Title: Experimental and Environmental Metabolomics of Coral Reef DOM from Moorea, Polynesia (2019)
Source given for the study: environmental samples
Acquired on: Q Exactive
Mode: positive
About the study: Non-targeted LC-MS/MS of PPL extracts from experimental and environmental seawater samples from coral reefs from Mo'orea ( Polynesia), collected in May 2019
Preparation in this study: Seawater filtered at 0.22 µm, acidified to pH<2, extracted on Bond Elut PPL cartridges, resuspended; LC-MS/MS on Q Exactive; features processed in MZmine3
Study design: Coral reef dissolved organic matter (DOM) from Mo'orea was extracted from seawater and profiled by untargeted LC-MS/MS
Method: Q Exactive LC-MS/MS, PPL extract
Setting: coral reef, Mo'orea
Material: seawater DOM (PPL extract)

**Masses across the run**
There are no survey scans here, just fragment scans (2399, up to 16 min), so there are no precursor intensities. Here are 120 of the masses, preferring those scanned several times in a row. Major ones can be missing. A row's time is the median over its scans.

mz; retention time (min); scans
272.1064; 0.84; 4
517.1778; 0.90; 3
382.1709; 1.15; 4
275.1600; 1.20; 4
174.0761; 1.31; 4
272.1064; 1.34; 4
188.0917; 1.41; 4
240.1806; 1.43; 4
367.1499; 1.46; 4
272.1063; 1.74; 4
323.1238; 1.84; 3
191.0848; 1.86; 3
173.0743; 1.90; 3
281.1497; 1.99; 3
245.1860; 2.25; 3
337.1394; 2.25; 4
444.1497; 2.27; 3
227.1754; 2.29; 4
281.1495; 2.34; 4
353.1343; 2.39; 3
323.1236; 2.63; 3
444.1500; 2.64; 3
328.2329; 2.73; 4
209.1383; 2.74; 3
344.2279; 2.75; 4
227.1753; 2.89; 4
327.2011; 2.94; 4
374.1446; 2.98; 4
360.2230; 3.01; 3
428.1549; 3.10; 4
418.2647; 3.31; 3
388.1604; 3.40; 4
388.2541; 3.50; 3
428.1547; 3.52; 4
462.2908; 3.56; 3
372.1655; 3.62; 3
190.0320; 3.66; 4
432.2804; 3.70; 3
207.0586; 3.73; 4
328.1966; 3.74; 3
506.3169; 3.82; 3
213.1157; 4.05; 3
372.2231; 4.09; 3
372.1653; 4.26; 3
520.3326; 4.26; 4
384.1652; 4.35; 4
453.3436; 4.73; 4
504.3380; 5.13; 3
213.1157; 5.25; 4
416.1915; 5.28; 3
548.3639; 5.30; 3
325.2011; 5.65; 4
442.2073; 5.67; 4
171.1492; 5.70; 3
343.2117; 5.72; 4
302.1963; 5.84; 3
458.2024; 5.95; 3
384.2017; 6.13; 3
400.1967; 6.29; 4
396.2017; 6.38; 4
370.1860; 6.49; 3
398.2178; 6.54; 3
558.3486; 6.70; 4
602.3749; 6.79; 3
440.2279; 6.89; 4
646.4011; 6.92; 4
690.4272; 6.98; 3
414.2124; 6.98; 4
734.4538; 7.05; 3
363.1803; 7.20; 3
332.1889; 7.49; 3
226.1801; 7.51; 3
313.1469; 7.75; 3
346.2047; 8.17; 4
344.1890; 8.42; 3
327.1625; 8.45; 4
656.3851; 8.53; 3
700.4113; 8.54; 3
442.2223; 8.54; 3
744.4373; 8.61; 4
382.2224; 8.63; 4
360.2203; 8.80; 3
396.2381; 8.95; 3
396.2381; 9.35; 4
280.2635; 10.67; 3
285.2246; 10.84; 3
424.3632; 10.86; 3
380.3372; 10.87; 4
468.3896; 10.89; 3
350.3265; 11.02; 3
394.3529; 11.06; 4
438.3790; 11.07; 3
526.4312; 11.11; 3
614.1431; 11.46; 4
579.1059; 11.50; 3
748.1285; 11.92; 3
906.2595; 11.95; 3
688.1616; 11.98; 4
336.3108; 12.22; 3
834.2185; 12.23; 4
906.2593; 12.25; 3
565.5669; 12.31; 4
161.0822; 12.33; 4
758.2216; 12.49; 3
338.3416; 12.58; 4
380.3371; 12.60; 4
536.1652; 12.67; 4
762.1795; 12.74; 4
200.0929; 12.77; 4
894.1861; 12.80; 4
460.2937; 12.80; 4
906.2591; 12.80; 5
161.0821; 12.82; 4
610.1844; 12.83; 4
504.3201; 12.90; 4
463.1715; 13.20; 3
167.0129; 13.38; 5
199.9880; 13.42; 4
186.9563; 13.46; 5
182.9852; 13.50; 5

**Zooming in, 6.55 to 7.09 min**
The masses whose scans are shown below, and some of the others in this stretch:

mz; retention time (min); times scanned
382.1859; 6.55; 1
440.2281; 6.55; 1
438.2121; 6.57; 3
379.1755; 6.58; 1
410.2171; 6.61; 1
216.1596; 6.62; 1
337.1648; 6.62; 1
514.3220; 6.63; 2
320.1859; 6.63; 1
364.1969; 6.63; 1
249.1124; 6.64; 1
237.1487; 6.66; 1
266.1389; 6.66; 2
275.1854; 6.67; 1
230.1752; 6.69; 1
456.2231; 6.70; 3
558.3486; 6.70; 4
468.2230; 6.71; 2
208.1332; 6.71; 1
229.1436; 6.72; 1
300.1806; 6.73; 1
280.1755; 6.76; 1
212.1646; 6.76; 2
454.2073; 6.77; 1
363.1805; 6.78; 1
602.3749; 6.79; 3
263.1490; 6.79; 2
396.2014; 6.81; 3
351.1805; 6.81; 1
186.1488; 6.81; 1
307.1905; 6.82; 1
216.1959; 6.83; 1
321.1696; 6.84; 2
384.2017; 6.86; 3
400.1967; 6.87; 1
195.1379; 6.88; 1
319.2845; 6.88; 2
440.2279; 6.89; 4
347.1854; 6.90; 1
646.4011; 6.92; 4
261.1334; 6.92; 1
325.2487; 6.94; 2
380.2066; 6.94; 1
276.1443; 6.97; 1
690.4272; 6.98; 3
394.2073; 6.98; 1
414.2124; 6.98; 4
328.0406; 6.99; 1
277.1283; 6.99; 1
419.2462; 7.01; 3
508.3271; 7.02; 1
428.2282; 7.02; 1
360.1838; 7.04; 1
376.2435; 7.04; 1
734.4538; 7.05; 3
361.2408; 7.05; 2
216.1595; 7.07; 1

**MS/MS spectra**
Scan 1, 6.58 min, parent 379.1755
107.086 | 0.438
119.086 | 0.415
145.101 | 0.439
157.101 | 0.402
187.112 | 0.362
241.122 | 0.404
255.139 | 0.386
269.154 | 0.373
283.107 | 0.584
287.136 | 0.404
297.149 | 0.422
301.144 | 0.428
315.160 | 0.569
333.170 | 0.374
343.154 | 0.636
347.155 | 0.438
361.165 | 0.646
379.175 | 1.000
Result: C20H27O7+; most likely C20H26O7 as [M+H]+. No structure assigned.
Annotated peaks: 379.175 C20H27O7+ precursor; 361.165 C20H25O6+; 343.154 C20H23O5+; 333.170 C19H25O5+; 315.160 C19H23O4+; 301.144 C18H21O4+; 297.149 C19H21O3+; 269.154 C18H21O2+; 255.139 C17H19O2+; 241.122 C16H17O2+; 187.112 C13H15O+; 157.101 C12H13+; 145.101 C11H13+; 119.086 C9H11+; 107.086 C8H11+

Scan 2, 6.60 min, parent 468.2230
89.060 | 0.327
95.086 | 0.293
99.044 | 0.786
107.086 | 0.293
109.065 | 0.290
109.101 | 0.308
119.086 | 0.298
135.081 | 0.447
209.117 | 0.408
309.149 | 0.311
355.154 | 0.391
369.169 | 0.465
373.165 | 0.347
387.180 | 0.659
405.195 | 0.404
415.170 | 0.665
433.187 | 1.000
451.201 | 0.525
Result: The ion is C23H34NO9+.
Annotated peaks: 433.187 C23H29O8+; 387.180 C22H27O6+; 373.165 C21H25O6+; 369.169 C22H25O5+; 355.154 C21H23O5+; 309.149 C20H21O3+; 209.117 C12H17O3+; 135.081 C9H11O+; 119.086 C9H11+; 109.101 C8H13+; 109.065 C7H9O+; 107.086 C8H11+; 99.044 C5H7O2+; 95.086 C7H11+; 89.060 C4H9O2+

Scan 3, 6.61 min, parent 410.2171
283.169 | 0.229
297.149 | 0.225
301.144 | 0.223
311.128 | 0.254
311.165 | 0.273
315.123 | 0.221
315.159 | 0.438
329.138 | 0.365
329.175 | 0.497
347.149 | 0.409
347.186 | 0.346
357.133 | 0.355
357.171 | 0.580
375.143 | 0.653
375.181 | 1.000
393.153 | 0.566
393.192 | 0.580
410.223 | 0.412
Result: C21H32NO7+; most likely C21H28O7 as [M+NH4]+. No structure assigned.
Annotated peaks: 375.181 C21H27O6+; 357.171 C21H25O5+; 347.186 C20H27O5+; 347.149 C19H23O6+; 329.175 C20H25O4+; 329.138 C19H21O5+; 315.159 C19H23O4+; 315.123 C18H19O5+; 311.165 C20H23O3+; 311.128 C19H19O4+; 301.144 C18H21O4+; 297.149 C19H21O3+; 283.169 C19H23O2+

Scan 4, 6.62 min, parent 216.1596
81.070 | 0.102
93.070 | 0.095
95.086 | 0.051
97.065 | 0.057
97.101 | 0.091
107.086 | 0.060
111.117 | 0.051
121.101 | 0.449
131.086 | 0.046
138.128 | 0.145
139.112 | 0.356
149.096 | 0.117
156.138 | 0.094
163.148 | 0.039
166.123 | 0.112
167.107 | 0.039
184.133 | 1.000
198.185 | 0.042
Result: C11H22NO3+; most likely C11H21NO3 as [M+H]+. No structure assigned. Class: Fatty Acyls.
Annotated peaks: 184.133 C10H18NO2+; 166.123 C10H16NO+; 156.138 C9H18NO+; 149.096 C10H13O+; 139.112 C9H15O+; 138.128 C9H16N+; 131.086 C10H11+; 121.101 C9H13+; 111.117 C8H15+; 107.086 C8H11+; 97.101 C7H13+; 97.065 C6H9O+; 95.086 C7H11+; 93.070 C7H9+; 81.070 C6H9+

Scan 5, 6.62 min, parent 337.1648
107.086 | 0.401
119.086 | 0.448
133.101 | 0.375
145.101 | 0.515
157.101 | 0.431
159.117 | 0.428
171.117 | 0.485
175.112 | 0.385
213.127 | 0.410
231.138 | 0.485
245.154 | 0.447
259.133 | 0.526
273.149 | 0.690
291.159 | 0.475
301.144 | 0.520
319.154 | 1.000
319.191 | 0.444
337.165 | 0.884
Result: C18H25O6+; most likely C18H24O6 as [M+H]+. No structure assigned.
Annotated peaks: 337.165 C18H25O6+ precursor; 319.154 C18H23O5+; 301.144 C18H21O4+; 291.159 C17H23O4+; 273.149 C17H21O3+; 259.133 C16H19O3+; 245.154 C16H21O2+; 231.138 C15H19O2+; 213.127 C15H17O+; 175.112 C12H15O+; 171.117 C13H15+; 159.117 C12H15+; 157.101 C12H13+; 145.101 C11H13+; 133.101 C10H13+; 119.086 C9H11+; 107.086 C8H11+

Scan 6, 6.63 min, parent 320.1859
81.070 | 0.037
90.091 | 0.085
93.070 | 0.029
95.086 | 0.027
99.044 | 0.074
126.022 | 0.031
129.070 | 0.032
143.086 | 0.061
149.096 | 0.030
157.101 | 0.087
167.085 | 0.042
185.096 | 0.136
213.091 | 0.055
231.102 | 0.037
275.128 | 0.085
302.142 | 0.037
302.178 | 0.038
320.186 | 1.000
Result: The ion is C18H26NO4+.
Annotated peaks: 320.186 C18H26NO4+ precursor; 275.128 C16H19O4+; 231.102 C14H15O3+; 185.096 C13H13O+; 167.085 C13H11+; 157.101 C12H13+; 149.096 C10H13O+; 143.086 C11H11+; 129.070 C10H9+; 99.044 C5H7O2+; 95.086 C7H11+; 93.070 C7H9+; 90.091 C4H12NO+; 81.070 C6H9+

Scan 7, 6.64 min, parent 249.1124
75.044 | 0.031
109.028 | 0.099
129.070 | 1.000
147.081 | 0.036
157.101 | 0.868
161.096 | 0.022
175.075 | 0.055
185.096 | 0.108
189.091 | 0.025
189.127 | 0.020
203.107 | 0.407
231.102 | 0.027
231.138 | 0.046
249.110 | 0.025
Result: The ion is C14H17O4+.
Annotated peaks: 249.110 C14H17O4+ precursor; 203.107 C13H15O2+; 185.096 C13H13O+; 175.075 C11H11O2+; 157.101 C12H13+; 129.070 C10H9+; 109.028 C6H5O2+

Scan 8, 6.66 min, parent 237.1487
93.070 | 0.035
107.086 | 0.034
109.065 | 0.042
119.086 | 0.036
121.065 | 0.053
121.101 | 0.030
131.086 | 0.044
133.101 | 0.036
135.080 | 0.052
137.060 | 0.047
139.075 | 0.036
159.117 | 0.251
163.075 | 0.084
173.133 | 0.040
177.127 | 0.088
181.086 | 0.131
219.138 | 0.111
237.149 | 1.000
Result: C14H21O3+; most likely C14H20O3 as [M+H]+. No structure assigned.
Annotated peaks: 237.149 C14H21O3+ precursor; 219.138 C14H19O2+; 181.086 C10H13O3+; 177.127 C12H17O+; 173.133 C13H17+; 163.075 C10H11O2+; 159.117 C12H15+; 139.075 C8H11O2+; 137.060 C8H9O2+; 135.080 C9H11O+; 133.101 C10H13+; 131.086 C10H11+; 121.101 C9H13+; 121.065 C8H9O+; 119.086 C9H11+; 109.065 C7H9O+; 107.086 C8H11+; 93.070 C7H9+

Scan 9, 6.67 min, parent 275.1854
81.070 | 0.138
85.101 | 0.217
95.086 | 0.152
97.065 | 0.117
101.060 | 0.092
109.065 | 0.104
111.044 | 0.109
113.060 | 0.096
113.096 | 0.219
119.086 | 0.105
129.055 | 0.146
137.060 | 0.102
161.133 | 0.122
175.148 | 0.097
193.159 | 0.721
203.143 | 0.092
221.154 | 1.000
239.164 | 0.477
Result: C14H27O5+; most likely C14H26O5 as [M+H]+. No structure assigned.
Annotated peaks: 239.164 C14H23O3+; 221.154 C14H21O2+; 203.143 C14H19O+; 193.159 C13H21O+; 175.148 C13H19+; 161.133 C12H17+; 137.060 C8H9O2+; 129.055 C6H9O3+; 119.086 C9H11+; 113.096 C7H13O+; 113.060 C6H9O2+; 111.044 C6H7O2+; 109.065 C7H9O+; 101.060 C5H9O2+; 97.065 C6H9O+; 95.086 C7H11+; 85.101 C6H13+; 81.070 C6H9+

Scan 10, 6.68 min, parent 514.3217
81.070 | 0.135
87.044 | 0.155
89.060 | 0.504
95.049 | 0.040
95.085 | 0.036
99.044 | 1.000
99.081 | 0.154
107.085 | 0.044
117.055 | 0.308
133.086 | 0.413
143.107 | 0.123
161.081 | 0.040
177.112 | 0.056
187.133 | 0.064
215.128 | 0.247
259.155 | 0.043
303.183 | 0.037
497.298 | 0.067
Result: C23H48NO11+; most likely C23H44O11 as [M+NH4]+. No structure assigned.
Annotated peaks: 259.155 C13H23O5+; 215.128 C11H19O4+; 187.133 C10H19O3+; 177.112 C8H17O4+; 143.107 C8H15O2+; 133.086 C6H13O3+; 117.055 C5H9O3+; 107.085 C8H11+; 99.081 C6H11O+; 99.044 C5H7O2+; 95.049 C6H7O+; 89.060 C4H9O2+; 87.044 C4H7O2+; 81.070 C6H9+

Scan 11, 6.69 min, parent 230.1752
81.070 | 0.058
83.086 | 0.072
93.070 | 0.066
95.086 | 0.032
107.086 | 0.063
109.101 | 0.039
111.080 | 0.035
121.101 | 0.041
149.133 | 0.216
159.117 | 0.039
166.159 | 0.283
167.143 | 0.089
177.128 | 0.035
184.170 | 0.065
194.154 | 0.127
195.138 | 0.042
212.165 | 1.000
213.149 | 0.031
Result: C12H24NO3+; most likely C12H23NO3 as [M+H]+. No structure assigned.
Annotated peaks: 212.165 C12H22NO2+; 195.138 C12H19O2+; 194.154 C12H20NO+; 184.170 C11H22NO+; 167.143 C11H19O+; 166.159 C11H20N+; 149.133 C11H17+; 121.101 C9H13+; 107.086 C8H11+; 93.070 C7H9+; 83.086 C6H11+; 81.070 C6H9+
Candidates for C12H23NO3 [M+H]+, with the chance of each: 12-amino-12-oxododecanoic acid, NC(=O)CCCCCCCCCCC(=O)O (in silico) 0.21; something else 0.79

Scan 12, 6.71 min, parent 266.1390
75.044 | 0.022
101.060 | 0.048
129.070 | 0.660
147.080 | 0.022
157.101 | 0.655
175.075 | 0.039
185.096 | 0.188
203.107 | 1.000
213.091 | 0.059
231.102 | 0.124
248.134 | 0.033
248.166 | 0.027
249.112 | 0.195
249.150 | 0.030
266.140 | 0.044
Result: C14H20NO4+; most likely C14H16O4 as [M+NH4]+. No structure assigned.
Annotated peaks: 266.140 C14H20NO4+ precursor; 249.112 C14H17O4+; 231.102 C14H15O3+; 213.091 C14H13O2+; 203.107 C13H15O2+; 185.096 C13H13O+; 157.101 C12H13+; 129.070 C10H9+; 101.060 C5H9O2+

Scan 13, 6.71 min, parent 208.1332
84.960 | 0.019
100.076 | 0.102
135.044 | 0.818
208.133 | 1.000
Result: The ion is C12H18NO2+. Class: Benzene and substituted derivatives.
Annotated peaks: 208.133 C12H18NO2+ precursor; 135.044 C8H7O2+; 100.076 C5H10NO+

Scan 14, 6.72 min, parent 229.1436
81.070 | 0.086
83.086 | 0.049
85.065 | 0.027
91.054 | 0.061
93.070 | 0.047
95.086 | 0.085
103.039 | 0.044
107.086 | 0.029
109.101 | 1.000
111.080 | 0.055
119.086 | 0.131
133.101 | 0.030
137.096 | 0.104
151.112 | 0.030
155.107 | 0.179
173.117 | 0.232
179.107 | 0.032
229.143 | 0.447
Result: C12H21O4+; most likely C12H20O4 as [M+H]+. No structure assigned.
Annotated peaks: 229.143 C12H21O4+ precursor; 173.117 C9H17O3+; 155.107 C9H15O2+; 137.096 C9H13O+; 119.086 C9H11+; 111.080 C7H11O+; 109.101 C8H13+; 103.039 C4H7O3+; 95.086 C7H11+; 93.070 C7H9+; 91.054 C7H7+; 83.086 C6H11+; 81.070 C6H9+

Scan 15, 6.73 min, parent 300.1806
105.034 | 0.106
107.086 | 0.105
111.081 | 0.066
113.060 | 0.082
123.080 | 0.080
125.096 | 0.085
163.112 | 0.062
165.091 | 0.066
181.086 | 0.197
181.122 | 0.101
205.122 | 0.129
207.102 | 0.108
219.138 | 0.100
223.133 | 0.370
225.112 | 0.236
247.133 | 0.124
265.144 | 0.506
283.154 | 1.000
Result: C15H26NO5+; most likely C15H22O5 as [M+NH4]+. No structure assigned.
Annotated peaks: 283.154 C15H23O5+; 265.144 C15H21O4+; 247.133 C15H19O3+; 225.112 C12H17O4+; 223.133 C13H19O3+; 219.138 C14H19O2+; 207.102 C12H15O3+; 205.122 C13H17O2+; 181.122 C11H17O2+; 181.086 C10H13O3+; 165.091 C10H13O2+; 163.112 C11H15O+; 125.096 C8H13O+; 123.080 C8H11O+; 113.060 C6H9O2+; 111.081 C7H11O+; 107.086 C8H11+; 105.034 C7H5O+

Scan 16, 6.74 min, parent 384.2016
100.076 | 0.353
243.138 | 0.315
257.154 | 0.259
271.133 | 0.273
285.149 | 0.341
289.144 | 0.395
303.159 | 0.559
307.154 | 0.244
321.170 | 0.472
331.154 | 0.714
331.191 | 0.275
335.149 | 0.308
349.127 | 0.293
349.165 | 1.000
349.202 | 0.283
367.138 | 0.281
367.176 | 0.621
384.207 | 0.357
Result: The ion is C19H30NO7+.
Annotated peaks: 367.176 C19H27O7+; 349.165 C19H25O6+; 335.149 C18H23O6+; 331.154 C19H23O5+; 321.170 C18H25O5+; 307.154 C17H23O5+; 303.159 C18H23O4+; 289.144 C17H21O4+; 285.149 C18H21O3+; 271.133 C17H19O3+; 257.154 C17H21O2+; 243.138 C16H19O2+

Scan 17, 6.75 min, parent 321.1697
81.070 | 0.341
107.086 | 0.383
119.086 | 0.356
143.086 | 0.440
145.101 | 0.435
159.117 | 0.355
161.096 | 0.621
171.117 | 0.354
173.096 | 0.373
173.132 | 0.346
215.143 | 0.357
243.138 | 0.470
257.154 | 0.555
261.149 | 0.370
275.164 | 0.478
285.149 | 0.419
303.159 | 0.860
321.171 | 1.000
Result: The ion is C18H25O5+.
Annotated peaks: 321.171 C18H25O5+ precursor; 303.159 C18H23O4+; 285.149 C18H21O3+; 275.164 C17H23O3+; 261.149 C16H21O3+; 257.154 C17H21O2+; 243.138 C16H19O2+; 215.143 C15H19O+; 173.132 C13H17+; 173.096 C12H13O+; 171.117 C13H15+; 161.096 C11H13O+; 159.117 C12H15+; 145.101 C11H13+; 143.086 C11H11+; 119.086 C9H11+; 107.086 C8H11+; 81.070 C6H9+

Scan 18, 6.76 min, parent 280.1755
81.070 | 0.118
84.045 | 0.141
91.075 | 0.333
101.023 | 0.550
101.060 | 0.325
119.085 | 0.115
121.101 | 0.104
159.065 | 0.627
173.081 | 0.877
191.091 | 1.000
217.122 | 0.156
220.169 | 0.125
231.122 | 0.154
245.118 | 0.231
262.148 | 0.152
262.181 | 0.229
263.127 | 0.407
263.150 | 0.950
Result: C12H26NO6+; most likely C12H22O6 as [M+NH4]+. No structure assigned.
Annotated peaks: 263.150 C12H23O6+; 231.122 C11H19O5+; 191.091 C8H15O5+; 121.101 C9H13+; 119.085 C9H11+; 101.060 C5H9O2+; 101.023 C4H5O3+; 91.075 C4H11O2+; 81.070 C6H9+

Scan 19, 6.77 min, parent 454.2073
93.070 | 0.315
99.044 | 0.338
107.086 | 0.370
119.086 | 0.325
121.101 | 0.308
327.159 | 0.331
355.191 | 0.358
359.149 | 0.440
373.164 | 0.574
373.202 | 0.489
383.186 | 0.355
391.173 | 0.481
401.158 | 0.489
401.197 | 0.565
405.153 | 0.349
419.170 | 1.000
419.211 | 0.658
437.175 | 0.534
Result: C22H32NO9+; most likely C22H28O9 as [M+NH4]+. No structure assigned.
Annotated peaks: 419.170 C22H27O8+; 401.158 C22H25O7+; 373.164 C21H25O6+; 359.149 C20H23O6+; 327.159 C20H23O4+; 121.101 C9H13+; 119.086 C9H11+; 107.086 C8H11+; 99.044 C5H7O2+; 93.070 C7H9+

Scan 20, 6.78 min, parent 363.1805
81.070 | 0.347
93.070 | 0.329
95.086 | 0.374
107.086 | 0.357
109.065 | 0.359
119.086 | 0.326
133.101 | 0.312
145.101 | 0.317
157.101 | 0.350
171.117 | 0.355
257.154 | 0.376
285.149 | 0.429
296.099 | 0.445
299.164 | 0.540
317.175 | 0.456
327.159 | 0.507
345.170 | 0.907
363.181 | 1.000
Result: The ion is C20H27O6+.
Annotated peaks: 363.181 C20H27O6+ precursor; 345.170 C20H25O5+; 327.159 C20H23O4+; 317.175 C19H25O4+; 299.164 C19H23O3+; 285.149 C18H21O3+; 257.154 C17H21O2+; 171.117 C13H15+; 157.101 C12H13+; 145.101 C11H13+; 133.101 C10H13+; 119.086 C9H11+; 109.065 C7H9O+; 107.086 C8H11+; 95.086 C7H11+; 93.070 C7H9+; 81.070 C6H9+

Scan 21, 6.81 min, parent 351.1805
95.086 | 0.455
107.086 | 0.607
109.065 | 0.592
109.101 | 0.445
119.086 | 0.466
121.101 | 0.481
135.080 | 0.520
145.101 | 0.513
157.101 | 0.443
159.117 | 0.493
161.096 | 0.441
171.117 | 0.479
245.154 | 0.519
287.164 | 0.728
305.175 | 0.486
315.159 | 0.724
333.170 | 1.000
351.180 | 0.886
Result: The ion is C19H27O6+.
Annotated peaks: 351.180 C19H27O6+ precursor; 333.170 C19H25O5+; 315.159 C19H23O4+; 305.175 C18H25O4+; 287.164 C18H23O3+; 245.154 C16H21O2+; 171.117 C13H15+; 161.096 C11H13O+; 159.117 C12H15+; 157.101 C12H13+; 145.101 C11H13+; 135.080 C9H11O+; 121.101 C9H13+; 119.086 C9H11+; 109.101 C8H13+; 109.065 C7H9O+; 107.086 C8H11+; 95.086 C7H11+

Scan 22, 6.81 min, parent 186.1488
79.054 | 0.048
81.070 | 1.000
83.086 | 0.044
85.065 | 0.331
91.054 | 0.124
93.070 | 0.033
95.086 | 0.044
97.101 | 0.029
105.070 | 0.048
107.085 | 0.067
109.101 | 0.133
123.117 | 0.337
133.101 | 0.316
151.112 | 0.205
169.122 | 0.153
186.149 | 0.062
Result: The ion is C10H20NO2+.
Annotated peaks: 186.149 C10H20NO2+ precursor; 169.122 C10H17O2+; 151.112 C10H15O+; 133.101 C10H13+; 123.117 C9H15+; 109.101 C8H13+; 107.085 C8H11+; 105.070 C8H9+; 95.086 C7H11+; 91.054 C7H7+; 85.065 C5H9O+; 83.086 C6H11+; 81.070 C6H9+; 79.054 C6H7+

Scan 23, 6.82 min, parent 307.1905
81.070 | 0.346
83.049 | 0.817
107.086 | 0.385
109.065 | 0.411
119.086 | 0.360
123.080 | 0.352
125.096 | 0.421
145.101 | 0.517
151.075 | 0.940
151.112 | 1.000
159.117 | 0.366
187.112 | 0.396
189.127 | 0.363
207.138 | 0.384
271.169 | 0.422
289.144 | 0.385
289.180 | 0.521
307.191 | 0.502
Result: The ion is C18H27O4+.
Annotated peaks: 307.191 C18H27O4+ precursor; 289.180 C18H25O3+; 271.169 C18H23O2+; 207.138 C13H19O2+; 189.127 C13H17O+; 187.112 C13H15O+; 159.117 C12H15+; 151.112 C10H15O+; 151.075 C9H11O2+; 145.101 C11H13+; 125.096 C8H13O+; 123.080 C8H11O+; 119.086 C9H11+; 109.065 C7H9O+; 107.086 C8H11+; 83.049 C5H7O+; 81.070 C6H9+

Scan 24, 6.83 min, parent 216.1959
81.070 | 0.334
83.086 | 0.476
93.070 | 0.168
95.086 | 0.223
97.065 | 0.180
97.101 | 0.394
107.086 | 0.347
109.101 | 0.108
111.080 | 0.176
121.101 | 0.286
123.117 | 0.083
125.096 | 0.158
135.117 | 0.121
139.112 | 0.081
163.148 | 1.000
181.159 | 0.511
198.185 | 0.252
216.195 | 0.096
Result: The ion is C12H26NO2+.
Annotated peaks: 216.195 C12H26NO2+ precursor; 198.185 C12H24NO+; 181.159 C12H21O+; 163.148 C12H19+; 139.112 C9H15O+; 135.117 C10H15+; 123.117 C9H15+; 121.101 C9H13+; 111.080 C7H11O+; 109.101 C8H13+; 107.086 C8H11+; 97.101 C7H13+; 97.065 C6H9O+; 95.086 C7H11+; 93.070 C7H9+; 83.086 C6H11+; 81.070 C6H9+

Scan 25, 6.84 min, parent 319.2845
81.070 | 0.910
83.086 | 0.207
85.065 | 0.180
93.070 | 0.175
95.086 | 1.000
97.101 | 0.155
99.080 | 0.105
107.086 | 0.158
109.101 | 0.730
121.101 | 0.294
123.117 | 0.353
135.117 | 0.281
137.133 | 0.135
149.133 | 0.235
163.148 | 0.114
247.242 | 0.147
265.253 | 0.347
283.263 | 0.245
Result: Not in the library, but it fragments like 8-hydroxy-8-(3-octyloxiran-2-yl)octanoic acid (CCCCCCCCC1OC1C(O)CCCCCCC(=O)O) offset by +4.0313 = +H4. Ion C18H39O4+, neutral C18H38O4. The formula is firmer than the structure.
Annotated peaks: 283.263 C18H35O2+; 265.253 C18H33O+; 247.242 C18H31+; 163.148 C12H19+; 149.133 C11H17+; 137.133 C10H17+; 135.117 C10H15+; 123.117 C9H15+; 121.101 C9H13+; 109.101 C8H13+; 107.086 C8H11+; 97.101 C7H13+; 95.086 C7H11+; 93.070 C7H9+; 85.065 C5H9O+; 83.086 C6H11+; 81.070 C6H9+

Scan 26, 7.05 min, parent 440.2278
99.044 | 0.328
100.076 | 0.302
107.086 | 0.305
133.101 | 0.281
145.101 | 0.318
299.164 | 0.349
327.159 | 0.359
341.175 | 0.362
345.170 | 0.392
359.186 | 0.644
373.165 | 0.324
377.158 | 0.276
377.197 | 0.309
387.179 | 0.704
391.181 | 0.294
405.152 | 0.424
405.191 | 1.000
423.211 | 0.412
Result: The ion is C22H34NO8+.
Annotated peaks: 405.191 C22H29O7+; 387.179 C22H27O6+; 377.197 C21H29O6+; 373.165 C21H25O6+; 359.186 C21H27O5+; 345.170 C20H25O5+; 341.175 C21H25O4+; 327.159 C20H23O4+; 299.164 C19H23O3+; 145.101 C11H13+; 133.101 C10H13+; 107.086 C8H11+; 99.044 C5H7O2+

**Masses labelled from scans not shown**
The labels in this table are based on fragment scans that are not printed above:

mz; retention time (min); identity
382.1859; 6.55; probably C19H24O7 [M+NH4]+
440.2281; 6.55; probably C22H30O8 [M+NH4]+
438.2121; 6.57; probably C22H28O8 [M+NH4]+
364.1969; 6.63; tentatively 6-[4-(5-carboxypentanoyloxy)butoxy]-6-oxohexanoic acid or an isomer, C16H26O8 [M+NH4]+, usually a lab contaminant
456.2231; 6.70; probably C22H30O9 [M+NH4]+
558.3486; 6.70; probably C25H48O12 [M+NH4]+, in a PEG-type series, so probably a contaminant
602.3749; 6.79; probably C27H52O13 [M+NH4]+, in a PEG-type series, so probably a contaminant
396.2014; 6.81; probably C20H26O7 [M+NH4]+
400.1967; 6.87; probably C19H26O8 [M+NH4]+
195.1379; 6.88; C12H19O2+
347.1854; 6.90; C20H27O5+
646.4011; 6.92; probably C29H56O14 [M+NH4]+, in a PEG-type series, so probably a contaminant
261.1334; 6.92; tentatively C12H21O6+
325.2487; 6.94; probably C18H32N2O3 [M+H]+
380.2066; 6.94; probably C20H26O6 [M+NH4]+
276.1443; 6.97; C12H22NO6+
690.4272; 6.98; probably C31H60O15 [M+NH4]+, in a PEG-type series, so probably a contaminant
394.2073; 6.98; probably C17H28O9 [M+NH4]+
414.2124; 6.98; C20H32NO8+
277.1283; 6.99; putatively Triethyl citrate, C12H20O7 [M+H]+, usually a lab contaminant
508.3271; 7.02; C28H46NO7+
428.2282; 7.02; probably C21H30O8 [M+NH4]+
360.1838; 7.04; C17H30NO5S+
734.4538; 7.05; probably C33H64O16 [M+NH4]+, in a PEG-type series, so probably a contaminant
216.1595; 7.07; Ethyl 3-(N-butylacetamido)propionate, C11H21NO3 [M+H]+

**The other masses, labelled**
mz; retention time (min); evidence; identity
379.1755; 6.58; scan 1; probably C20H26O7 [M+H]+
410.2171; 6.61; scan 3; probably C21H28O7 [M+NH4]+
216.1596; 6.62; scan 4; probably C11H21NO3 [M+H]+
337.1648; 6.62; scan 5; probably C18H24O6 [M+H]+
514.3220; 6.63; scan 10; probably C23H44O11 [M+NH4]+, in a PEG-type series, so probably a contaminant
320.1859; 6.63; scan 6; C18H26NO4+
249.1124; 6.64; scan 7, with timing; probably [M+H]+ of the molecule that gives 266.1389 (C14H16O4)
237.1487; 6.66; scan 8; probably C14H20O3 [M+H]+
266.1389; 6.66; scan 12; probably C14H16O4 [M+NH4]+
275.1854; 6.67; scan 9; probably C14H26O5 [M+H]+
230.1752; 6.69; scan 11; probably C12H23NO3 [M+H]+
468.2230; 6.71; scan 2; C23H34NO9+
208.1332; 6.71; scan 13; C12H18NO2+
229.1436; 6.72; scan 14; probably C12H20O4 [M+H]+
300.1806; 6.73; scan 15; probably C15H22O5 [M+NH4]+
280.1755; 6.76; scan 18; probably C12H22O6 [M+NH4]+
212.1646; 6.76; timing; probably [M+H-H2O]+ of the molecule that gives 230.1752 (C12H23NO3)
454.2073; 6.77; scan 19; probably C22H28O9 [M+NH4]+
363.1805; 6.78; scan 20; C20H27O6+
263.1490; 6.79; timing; probably [M+H]+ of the molecule that gives 280.1755 (C12H22O6)
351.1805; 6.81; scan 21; C19H27O6+
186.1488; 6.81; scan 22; C10H20NO2+
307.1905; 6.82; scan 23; C18H27O4+
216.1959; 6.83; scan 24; C12H26NO2+
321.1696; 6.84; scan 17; C18H25O5+
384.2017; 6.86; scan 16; C19H30NO7+
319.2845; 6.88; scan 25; C18H39O4+
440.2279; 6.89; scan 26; C22H34NO8+
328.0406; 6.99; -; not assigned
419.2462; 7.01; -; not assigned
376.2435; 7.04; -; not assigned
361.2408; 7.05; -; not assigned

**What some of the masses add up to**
- At 6.66 min, 2 masses probably come from one molecule, C14H16O4: 266.1389 [M+NH4]+ and 249.1124 [M+H]+.
- At 6.69 min, 2 masses probably come from one molecule, C12H23NO3: 230.1752 [M+H]+ and 212.1646 [M+H-H2O]+.
- At 6.76 min, 2 masses probably come from one molecule, C12H22O6: 280.1755 [M+NH4]+ and 263.1490 [M+H]+.